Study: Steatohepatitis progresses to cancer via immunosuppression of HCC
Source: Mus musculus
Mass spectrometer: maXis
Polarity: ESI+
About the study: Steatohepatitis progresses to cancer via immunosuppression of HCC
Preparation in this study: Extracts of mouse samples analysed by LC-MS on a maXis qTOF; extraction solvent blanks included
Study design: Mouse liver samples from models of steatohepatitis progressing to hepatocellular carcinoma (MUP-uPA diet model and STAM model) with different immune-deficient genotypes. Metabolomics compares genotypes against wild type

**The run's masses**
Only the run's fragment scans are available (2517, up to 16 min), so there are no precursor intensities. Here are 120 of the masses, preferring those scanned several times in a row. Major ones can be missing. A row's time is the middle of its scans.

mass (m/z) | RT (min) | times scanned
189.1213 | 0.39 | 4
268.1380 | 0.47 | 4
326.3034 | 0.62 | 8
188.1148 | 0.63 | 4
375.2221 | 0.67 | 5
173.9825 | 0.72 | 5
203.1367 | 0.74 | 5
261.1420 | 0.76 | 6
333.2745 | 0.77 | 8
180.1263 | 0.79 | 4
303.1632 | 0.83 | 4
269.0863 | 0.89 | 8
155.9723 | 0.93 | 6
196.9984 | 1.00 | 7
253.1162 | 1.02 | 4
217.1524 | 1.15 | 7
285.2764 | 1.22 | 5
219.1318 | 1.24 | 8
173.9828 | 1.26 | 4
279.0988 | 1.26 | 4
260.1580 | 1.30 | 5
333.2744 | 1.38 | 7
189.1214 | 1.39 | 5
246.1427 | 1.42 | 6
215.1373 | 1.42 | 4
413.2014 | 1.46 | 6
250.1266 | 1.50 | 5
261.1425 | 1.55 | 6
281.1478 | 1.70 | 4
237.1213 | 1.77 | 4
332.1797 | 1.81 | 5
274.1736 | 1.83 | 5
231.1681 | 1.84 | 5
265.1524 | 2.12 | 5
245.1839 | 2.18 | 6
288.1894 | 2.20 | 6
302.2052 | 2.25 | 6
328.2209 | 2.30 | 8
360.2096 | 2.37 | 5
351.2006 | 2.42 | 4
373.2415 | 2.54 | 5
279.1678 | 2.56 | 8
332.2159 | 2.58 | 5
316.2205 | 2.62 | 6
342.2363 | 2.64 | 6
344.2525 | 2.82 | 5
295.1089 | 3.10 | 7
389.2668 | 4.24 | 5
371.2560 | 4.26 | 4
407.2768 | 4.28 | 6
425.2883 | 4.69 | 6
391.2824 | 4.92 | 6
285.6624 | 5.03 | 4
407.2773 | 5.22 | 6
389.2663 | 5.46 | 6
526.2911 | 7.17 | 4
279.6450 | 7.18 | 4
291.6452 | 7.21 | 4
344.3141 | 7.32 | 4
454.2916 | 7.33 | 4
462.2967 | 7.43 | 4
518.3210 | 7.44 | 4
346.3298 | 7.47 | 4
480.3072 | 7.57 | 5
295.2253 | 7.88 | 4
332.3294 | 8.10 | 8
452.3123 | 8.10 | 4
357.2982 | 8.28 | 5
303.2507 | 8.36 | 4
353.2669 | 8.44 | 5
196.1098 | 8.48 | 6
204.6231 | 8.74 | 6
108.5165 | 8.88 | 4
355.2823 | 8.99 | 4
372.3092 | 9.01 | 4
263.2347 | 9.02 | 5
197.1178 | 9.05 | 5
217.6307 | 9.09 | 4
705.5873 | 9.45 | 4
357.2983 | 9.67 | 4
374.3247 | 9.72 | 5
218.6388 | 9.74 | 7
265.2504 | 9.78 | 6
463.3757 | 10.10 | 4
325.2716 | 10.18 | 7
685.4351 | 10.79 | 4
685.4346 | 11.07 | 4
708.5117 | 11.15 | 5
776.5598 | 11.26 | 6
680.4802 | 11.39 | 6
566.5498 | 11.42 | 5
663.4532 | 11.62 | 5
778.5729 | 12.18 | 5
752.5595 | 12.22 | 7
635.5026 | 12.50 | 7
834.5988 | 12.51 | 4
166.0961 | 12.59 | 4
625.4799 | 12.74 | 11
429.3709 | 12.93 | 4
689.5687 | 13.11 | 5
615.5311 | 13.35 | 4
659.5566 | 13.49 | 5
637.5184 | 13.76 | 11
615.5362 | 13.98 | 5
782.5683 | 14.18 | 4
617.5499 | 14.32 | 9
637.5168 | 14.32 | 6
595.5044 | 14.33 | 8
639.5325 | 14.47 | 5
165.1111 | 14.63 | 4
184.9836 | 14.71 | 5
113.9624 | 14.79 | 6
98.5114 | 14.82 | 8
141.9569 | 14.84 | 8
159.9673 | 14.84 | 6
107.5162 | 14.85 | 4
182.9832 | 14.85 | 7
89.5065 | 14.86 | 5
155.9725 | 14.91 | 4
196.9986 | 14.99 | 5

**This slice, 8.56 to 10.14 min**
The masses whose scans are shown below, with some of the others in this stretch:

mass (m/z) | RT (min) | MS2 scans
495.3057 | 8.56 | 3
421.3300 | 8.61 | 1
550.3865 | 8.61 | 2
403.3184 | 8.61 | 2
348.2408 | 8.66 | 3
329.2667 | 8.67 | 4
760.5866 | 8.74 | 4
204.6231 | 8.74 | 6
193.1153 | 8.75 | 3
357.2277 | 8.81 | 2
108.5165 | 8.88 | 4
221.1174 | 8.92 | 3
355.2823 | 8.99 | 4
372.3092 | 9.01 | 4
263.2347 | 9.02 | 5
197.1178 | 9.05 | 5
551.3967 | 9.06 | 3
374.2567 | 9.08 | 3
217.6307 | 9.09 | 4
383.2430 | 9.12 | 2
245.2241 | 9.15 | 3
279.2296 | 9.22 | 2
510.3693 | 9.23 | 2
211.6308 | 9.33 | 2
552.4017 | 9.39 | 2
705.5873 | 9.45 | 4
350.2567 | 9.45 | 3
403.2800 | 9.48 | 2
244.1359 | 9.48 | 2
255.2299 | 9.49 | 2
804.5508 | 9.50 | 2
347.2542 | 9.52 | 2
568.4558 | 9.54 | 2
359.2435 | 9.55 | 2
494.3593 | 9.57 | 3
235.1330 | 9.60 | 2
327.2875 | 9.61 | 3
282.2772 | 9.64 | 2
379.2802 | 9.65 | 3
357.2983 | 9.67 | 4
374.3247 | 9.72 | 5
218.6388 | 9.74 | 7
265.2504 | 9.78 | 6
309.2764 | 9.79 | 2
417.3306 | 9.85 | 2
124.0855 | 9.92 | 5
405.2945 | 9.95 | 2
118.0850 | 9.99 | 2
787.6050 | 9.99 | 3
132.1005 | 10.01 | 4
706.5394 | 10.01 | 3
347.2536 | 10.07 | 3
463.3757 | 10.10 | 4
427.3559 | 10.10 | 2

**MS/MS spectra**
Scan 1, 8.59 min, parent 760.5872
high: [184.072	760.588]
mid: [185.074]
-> Likely formula C42H82NO8P ([M+H]+, ion C42H83NO8P+). Confidence 0.98. Likely class: Glycerophospholipids.
Fragment ions: 184.072 C5H15NO4P+

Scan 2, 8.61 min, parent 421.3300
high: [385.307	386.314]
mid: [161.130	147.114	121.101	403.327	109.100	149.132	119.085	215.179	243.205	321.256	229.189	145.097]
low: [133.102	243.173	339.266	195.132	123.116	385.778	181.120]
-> [M+H]+ of C26H44O4; a weak lead is CCOC(=O)CCC(C)C1CCC2C3CCC4CC(O)CCC4(C)C3CC(O)C12C or something close to it. Confidence 0.63. Likely class: Steroids and steroid derivatives.
Structure candidates for C26H44O4 [M+H]+, most likely first: 19% CCOC(=O)CCC(C)C1CCC2C3CCC4CC(O)CCC4(C)C3CC(O)C12C | 6% CCOC(=O)CCC(C)C1CCC2C3CC(O)C4CC(O)CCC4(C)C3CCC12C | 5% CCOC(=O)CCC(C)C1CCC2C3C(O)CC4CC(O)CCC4(C)C3CCC12C | 70% not listed
Fragment ions: 109.100 C8H13+ | 119.085 C9H11+ | 121.101 C9H13+ | 123.116 C9H15+ | 147.114 C11H15+ | 149.132 C11H17+ | 161.130 C12H17+ | 181.120 C11H17O2+ | 215.179 C16H23+ | 321.256 C24H33+ | 339.266 C24H35O+ | 385.307 C26H41O2+

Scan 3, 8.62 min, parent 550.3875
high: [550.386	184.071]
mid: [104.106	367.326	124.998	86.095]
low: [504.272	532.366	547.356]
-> lysophosphatidylcholine; LPC 20:1; C28H56NO7P; [M+H]+. Double-bond position and branching are not determined.
Fragment ions: 86.095 C5H12N+ | 104.106 C5H14NO+ | 124.998 C2H6O4P+ | 184.071 C5H15NO4P+ | 532.366 C28H55NO6P+ | 550.386 C28H57NO7P+ precursor

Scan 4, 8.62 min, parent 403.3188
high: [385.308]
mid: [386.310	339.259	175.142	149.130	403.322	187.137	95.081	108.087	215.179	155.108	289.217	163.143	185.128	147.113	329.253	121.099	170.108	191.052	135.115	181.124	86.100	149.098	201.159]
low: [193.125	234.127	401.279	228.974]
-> Comes out with scan 2, and together they fit one molecule, C26H44O4, as [M+H]+ there and [M+H-H2O]+ here. The ion is then C26H43O3+.
Fragment ions: 121.099 C9H13+ | 135.115 C10H15+ | 149.130 C11H17+ | 215.179 C16H23+ | 385.308 C26H41O2+

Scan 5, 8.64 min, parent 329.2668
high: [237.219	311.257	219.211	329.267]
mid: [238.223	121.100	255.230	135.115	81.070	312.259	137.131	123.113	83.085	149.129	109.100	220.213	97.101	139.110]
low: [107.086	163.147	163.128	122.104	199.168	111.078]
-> Ion formula C19H37O4+; adduct and structure open. Confidence 1.00.
Fragment ions: 81.070 C6H9+ | 83.085 C6H11+ | 97.101 C7H13+ | 107.086 C8H11+ | 109.100 C8H13+ | 111.078 C7H11O+ | 121.100 C9H13+ | 135.115 C10H15+ | 137.131 C10H17+ | 139.110 C9H15O+ | 163.147 C12H19+ | 199.168 C12H23O2+ | 219.211 C16H27+ | 237.219 C16H29O+ | 255.230 C16H31O2+ | 311.257 C19H35O3+ | 329.267 C19H37O4+ precursor

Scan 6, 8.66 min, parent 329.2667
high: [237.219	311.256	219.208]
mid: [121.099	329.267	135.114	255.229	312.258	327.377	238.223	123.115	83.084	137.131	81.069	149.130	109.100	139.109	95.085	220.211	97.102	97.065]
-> Ion formula C19H37O4+; adduct and structure open. Confidence 1.00.
Fragment ions: 81.069 C6H9+ | 83.084 C6H11+ | 95.085 C7H11+ | 97.065 C6H9O+ | 97.102 C7H13+ | 109.100 C8H13+ | 121.099 C9H13+ | 123.115 C9H15+ | 137.131 C10H17+ | 139.109 C9H15O+ | 149.130 C11H17+ | 219.208 C16H27+ | 237.219 C16H29O+ | 255.229 C16H31O2+ | 311.256 C19H35O3+ | 329.267 C19H37O4+ precursor

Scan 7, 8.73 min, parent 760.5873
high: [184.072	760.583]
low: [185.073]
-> Likely formula C42H82NO8P ([M+H]+, ion C42H83NO8P+). Confidence 0.98. Likely class: Glycerophospholipids.
Fragment ions: 184.072 C5H15NO4P+ | 760.583 C42H83NO8P+ precursor

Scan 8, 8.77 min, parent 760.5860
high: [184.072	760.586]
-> PC 34:1, C42H82NO8P, [M+H]+; phosphatidylcholine by its class-specific fragments. Sum composition; the individual chains are not resolved.
Fragment ions: 184.072 C5H15NO4P+ | 760.586 C42H83NO8P+ precursor

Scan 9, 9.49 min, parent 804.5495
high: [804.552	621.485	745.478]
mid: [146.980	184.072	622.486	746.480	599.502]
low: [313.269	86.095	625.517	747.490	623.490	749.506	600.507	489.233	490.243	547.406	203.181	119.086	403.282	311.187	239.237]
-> A weak lead: PC 36:4, C44H80NO8P, [M+Na]+. Confidence 0.59.
Fragment ions: 86.095 C5H12N+ | 119.086 C9H11+ | 146.980 C2H5NaO4P+ | 239.237 C16H31O+ | 313.269 C19H37O3+ | 489.233 C25H39NaO6P+ | 745.478 C41H71NaO8P+ | 747.490 C41H73NaO8P+ | 804.552 C44H80NNaO8P+ precursor

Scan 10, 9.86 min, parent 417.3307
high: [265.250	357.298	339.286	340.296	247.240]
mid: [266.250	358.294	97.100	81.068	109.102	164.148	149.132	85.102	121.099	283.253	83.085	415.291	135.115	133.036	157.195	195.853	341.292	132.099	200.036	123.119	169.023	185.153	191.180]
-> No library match. Tentative formulas, best first: C22H45N2O5+, score 0.25. Fragments with one fitting formula: 157.195 C11H25+, 149.132 C11H17+, 97.100 C7H13+, 85.102 C6H13+, 83.085 C6H11+.

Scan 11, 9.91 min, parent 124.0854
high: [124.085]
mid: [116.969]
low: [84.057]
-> Tentative composition C6H10N3+. This scan alone may not settle the call.

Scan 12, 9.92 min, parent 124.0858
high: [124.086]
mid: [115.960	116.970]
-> Tentative composition C6H10N3+. This scan alone may not settle the call.

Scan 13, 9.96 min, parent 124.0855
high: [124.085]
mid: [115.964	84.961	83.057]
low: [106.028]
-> Tentative composition C6H10N3+. This scan alone may not settle the call.

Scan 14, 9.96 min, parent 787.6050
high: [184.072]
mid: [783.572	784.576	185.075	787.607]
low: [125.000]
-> Tentative composition C44H85NO8P+. The selected precursor is its M+1 isotope peak. Confidence 0.73.

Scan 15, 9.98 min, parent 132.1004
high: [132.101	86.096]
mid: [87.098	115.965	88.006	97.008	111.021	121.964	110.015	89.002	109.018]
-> [M+H]+ of C6H13NO2; a weak lead is Leucine, CC(C)CC(N)C(=O)O or something close to it. Confidence 0.58. Likely class: Carboxylic acids and derivatives. This scan alone may not settle the call.
Fragment ions: 86.096 C5H12N+ | 132.101 C6H14NO2+ precursor

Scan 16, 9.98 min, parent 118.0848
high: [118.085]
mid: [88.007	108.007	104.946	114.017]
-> Tentative composition C5H12NO2+. This scan alone may not settle the call.

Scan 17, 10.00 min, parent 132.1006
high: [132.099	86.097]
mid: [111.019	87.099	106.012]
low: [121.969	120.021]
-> Likely formula C6H13NO2 ([M+H]+, ion C6H14NO2+). Confidence 0.91. Likely class: Carboxylic acids and derivatives. This scan alone may not settle the call.
Fragment ions: 86.097 C5H12N+ | 132.099 C6H14NO2+ precursor

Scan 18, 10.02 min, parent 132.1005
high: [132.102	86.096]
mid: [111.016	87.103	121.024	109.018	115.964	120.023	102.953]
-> [M+H]+ of C6H13NO2; a weak lead is Leucine, CC(C)CC(N)C(=O)O or something close to it. Confidence 0.58. Likely class: Carboxylic acids and derivatives. This scan alone may not settle the call.
Fragment ions: 86.096 C5H12N+ | 132.102 C6H14NO2+ precursor

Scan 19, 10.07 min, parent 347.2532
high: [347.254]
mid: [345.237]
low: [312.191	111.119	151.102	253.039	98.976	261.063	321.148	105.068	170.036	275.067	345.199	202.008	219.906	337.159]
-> Tentative composition C20H36NaO3+. This scan alone may not settle the call.

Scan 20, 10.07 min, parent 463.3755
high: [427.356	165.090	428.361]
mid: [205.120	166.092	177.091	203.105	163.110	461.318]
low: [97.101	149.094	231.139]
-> [M+H]+ of C29H50O4; a weak lead is Cc1c(C)c2c(c(C)c1O)CCC(C)(CCCC(C)CCCC(C)(O)CCCC(C)(C)O)O2 or something close to it. Confidence 0.51. Likely class: Prenol lipids.
Structure candidates for C29H50O4 [M+H]+, most likely first: 37% Cc1c(C)c2c(c(C)c1O)CCC(C)(CCCC(C)CCCC(C)(O)CCCC(C)(C)O)O2 | 10% CC1=C(C)C(=O)C(CCC(C)(O)CCCC(C)CCCC(C)CCCC(C)(C)O)=C(C)C1=O | 9% Cc1c(C)c2c(c(C)c1O)CCC(C)(CCCC(C)CC(O)CC(C)CCCC(C)(C)O)O2 | 4% Cc1c(C)c2c(c(C)c1O)CC(O)C(C)(CCCC(C)CCCC(C)CCCC(C)CO)O2 (in silico) | 40% not listed
Fragment ions: 97.101 C7H13+ | 149.094 C10H13O+ | 163.110 C11H15O+ | 165.090 C10H13O2+ | 177.091 C11H13O2+ | 203.105 C13H15O2+ | 205.120 C13H17O2+ | 427.356 C29H47O2+

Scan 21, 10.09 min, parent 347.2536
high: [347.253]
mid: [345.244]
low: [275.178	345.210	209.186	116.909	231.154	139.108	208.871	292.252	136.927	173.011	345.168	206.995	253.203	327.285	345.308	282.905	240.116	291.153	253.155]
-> Tentative composition C20H36NaO3+. This scan alone may not settle the call.

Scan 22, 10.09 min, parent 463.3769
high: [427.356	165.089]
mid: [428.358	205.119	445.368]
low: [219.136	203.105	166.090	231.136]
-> [M+H]+ of C29H50O4; a weak lead is Cc1c(C)c2c(c(C)c1O)CCC(C)(CCCC(C)CCCC(C)(O)CCCC(C)(C)O)O2 or something close to it. Confidence 0.51. Likely class: Prenol lipids.
Structure candidates for C29H50O4 [M+H]+, most likely first: 37% Cc1c(C)c2c(c(C)c1O)CCC(C)(CCCC(C)CCCC(C)(O)CCCC(C)(C)O)O2 | 10% CC1=C(C)C(=O)C(CCC(C)(O)CCCC(C)CCCC(C)CCCC(C)(C)O)=C(C)C1=O | 9% Cc1c(C)c2c(c(C)c1O)CCC(C)(CCCC(C)CC(O)CC(C)CCCC(C)(C)O)O2 | 4% Cc1c(C)c2c(c(C)c1O)CC(O)C(C)(CCCC(C)CCCC(C)CCCC(C)CO)O2 (in silico) | 40% not listed
Fragment ions: 165.089 C10H13O2+ | 203.105 C13H15O2+ | 205.119 C13H17O2+ | 219.136 C14H19O2+ | 231.136 C15H19O2+ | 427.356 C29H47O2+ | 445.368 C29H49O3+

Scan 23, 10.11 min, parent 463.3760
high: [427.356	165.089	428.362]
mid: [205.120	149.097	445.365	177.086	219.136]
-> [M+H]+ of C29H50O4; a weak lead is Cc1c(C)c2c(c(C)c1O)CCC(C)(CCCC(C)CCCC(C)(O)CCCC(C)(C)O)O2 or something close to it. Confidence 0.51. Likely class: Prenol lipids.
Structure candidates for C29H50O4 [M+H]+, most likely first: 37% Cc1c(C)c2c(c(C)c1O)CCC(C)(CCCC(C)CCCC(C)(O)CCCC(C)(C)O)O2 | 10% CC1=C(C)C(=O)C(CCC(C)(O)CCCC(C)CCCC(C)CCCC(C)(C)O)=C(C)C1=O | 9% Cc1c(C)c2c(c(C)c1O)CCC(C)(CCCC(C)CC(O)CC(C)CCCC(C)(C)O)O2 | 4% Cc1c(C)c2c(c(C)c1O)CC(O)C(C)(CCCC(C)CCCC(C)CCCC(C)CO)O2 (in silico) | 40% not listed
Fragment ions: 165.089 C10H13O2+ | 205.120 C13H17O2+ | 219.136 C14H19O2+ | 427.356 C29H47O2+ | 445.365 C29H49O3+

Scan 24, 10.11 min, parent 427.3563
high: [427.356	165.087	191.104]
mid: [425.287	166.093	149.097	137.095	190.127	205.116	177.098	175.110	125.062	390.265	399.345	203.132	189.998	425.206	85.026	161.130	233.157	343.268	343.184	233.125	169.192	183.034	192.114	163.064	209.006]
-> Tentative composition C29H47O2+. Much of the strong signal is not assigned to this ion.

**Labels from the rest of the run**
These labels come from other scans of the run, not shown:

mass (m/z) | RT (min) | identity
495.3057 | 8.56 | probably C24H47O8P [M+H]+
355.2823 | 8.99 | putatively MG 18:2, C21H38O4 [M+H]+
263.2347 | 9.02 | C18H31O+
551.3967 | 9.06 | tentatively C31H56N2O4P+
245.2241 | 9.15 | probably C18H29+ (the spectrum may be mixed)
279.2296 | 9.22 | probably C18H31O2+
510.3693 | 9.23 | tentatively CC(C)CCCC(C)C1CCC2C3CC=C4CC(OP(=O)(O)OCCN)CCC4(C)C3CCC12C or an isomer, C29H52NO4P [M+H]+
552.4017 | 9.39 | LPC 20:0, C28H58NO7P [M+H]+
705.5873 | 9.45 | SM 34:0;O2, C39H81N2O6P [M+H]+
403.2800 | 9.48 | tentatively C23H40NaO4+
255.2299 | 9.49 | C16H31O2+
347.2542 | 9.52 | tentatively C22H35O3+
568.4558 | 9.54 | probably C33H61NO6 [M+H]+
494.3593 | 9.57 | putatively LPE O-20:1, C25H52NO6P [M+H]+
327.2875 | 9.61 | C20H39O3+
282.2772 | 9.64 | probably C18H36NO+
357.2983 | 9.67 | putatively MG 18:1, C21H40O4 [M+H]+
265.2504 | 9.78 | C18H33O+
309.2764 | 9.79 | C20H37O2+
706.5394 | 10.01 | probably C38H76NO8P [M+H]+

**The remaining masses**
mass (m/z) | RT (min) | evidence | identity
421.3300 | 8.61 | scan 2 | tentatively CCOC(=O)CCC(C)C1CCC2C3CCC4CC(O)CCC4(C)C3CC(O)C12C or an isomer, C26H44O4 [M+H]+
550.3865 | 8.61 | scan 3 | LPC 20:1, C28H56NO7P [M+H]+
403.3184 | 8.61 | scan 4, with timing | probably [M+H-H2O]+ of the molecule that gives 421.3300 (C26H44O4)
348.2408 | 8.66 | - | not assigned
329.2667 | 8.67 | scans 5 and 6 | C19H37O4+
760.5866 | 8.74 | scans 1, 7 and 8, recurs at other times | PC 34:1, C42H82NO8P [M+H]+ (perhaps background, or a peak's tail)
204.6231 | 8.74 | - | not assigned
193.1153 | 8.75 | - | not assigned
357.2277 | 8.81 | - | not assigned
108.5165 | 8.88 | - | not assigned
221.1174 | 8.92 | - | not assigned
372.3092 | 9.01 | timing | probably [M+NH4]+ of the molecule that gives 355.2823 (putatively MG 18:2)
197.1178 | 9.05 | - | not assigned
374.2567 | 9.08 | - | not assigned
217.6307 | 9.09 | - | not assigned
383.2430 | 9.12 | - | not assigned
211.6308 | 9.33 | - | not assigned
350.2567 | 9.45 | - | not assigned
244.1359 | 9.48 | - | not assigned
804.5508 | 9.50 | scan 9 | tentatively PC 36:4, C44H80NO8P [M+Na]+
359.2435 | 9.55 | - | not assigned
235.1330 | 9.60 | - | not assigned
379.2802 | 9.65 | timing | probably [M+Na]+ of the molecule that gives 357.2983 (putatively MG 18:1)
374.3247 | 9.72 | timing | probably [M+NH4]+ of the molecule that gives 357.2983 (putatively MG 18:1)
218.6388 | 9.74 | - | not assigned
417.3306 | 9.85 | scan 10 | not assigned
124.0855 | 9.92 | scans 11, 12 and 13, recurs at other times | tentatively C6H10N3+ (perhaps background, or a peak's tail)
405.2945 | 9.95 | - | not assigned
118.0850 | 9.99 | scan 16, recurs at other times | tentatively C5H12NO2+ (perhaps background, or a peak's tail)
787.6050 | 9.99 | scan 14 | perhaps an isotope peak of C44H85NO8P+
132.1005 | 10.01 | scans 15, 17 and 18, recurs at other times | tentatively Leucine or an isomer, C6H13NO2 [M+H]+ (perhaps background, or a peak's tail)
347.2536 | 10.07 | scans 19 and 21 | tentatively C20H36NaO3+
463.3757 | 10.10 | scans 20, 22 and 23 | tentatively Cc1c(C)c2c(c(C)c1O)CCC(C)(CCCC(C)CCCC(C)(O)CCCC(C)(C)O)O2 or an isomer, C29H50O4 [M+H]+
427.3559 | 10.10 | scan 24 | tentatively C29H47O2+ (the spectrum may be mixed)

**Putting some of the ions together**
- At 8.61 min, 2 masses probably come from one molecule, tentatively CCOC(=O)CCC(C)C1CCC2C3CCC4CC(O)CCC4(C)C3CC(O)C12C or an isomer (C26H44O4): 421.3300 [M+H]+ and 403.3184 [M+H-H2O]+.
- At 8.99 min, 2 masses probably come from one molecule, putatively MG 18:2 (C21H38O4): 355.2823 [M+H]+ and 372.3092 [M+NH4]+.
- At 9.67 min, 3 masses probably come from one molecule, putatively MG 18:1 (C21H40O4): 357.2983 [M+H]+, 379.2802 [M+Na]+ and 374.3247 [M+NH4]+.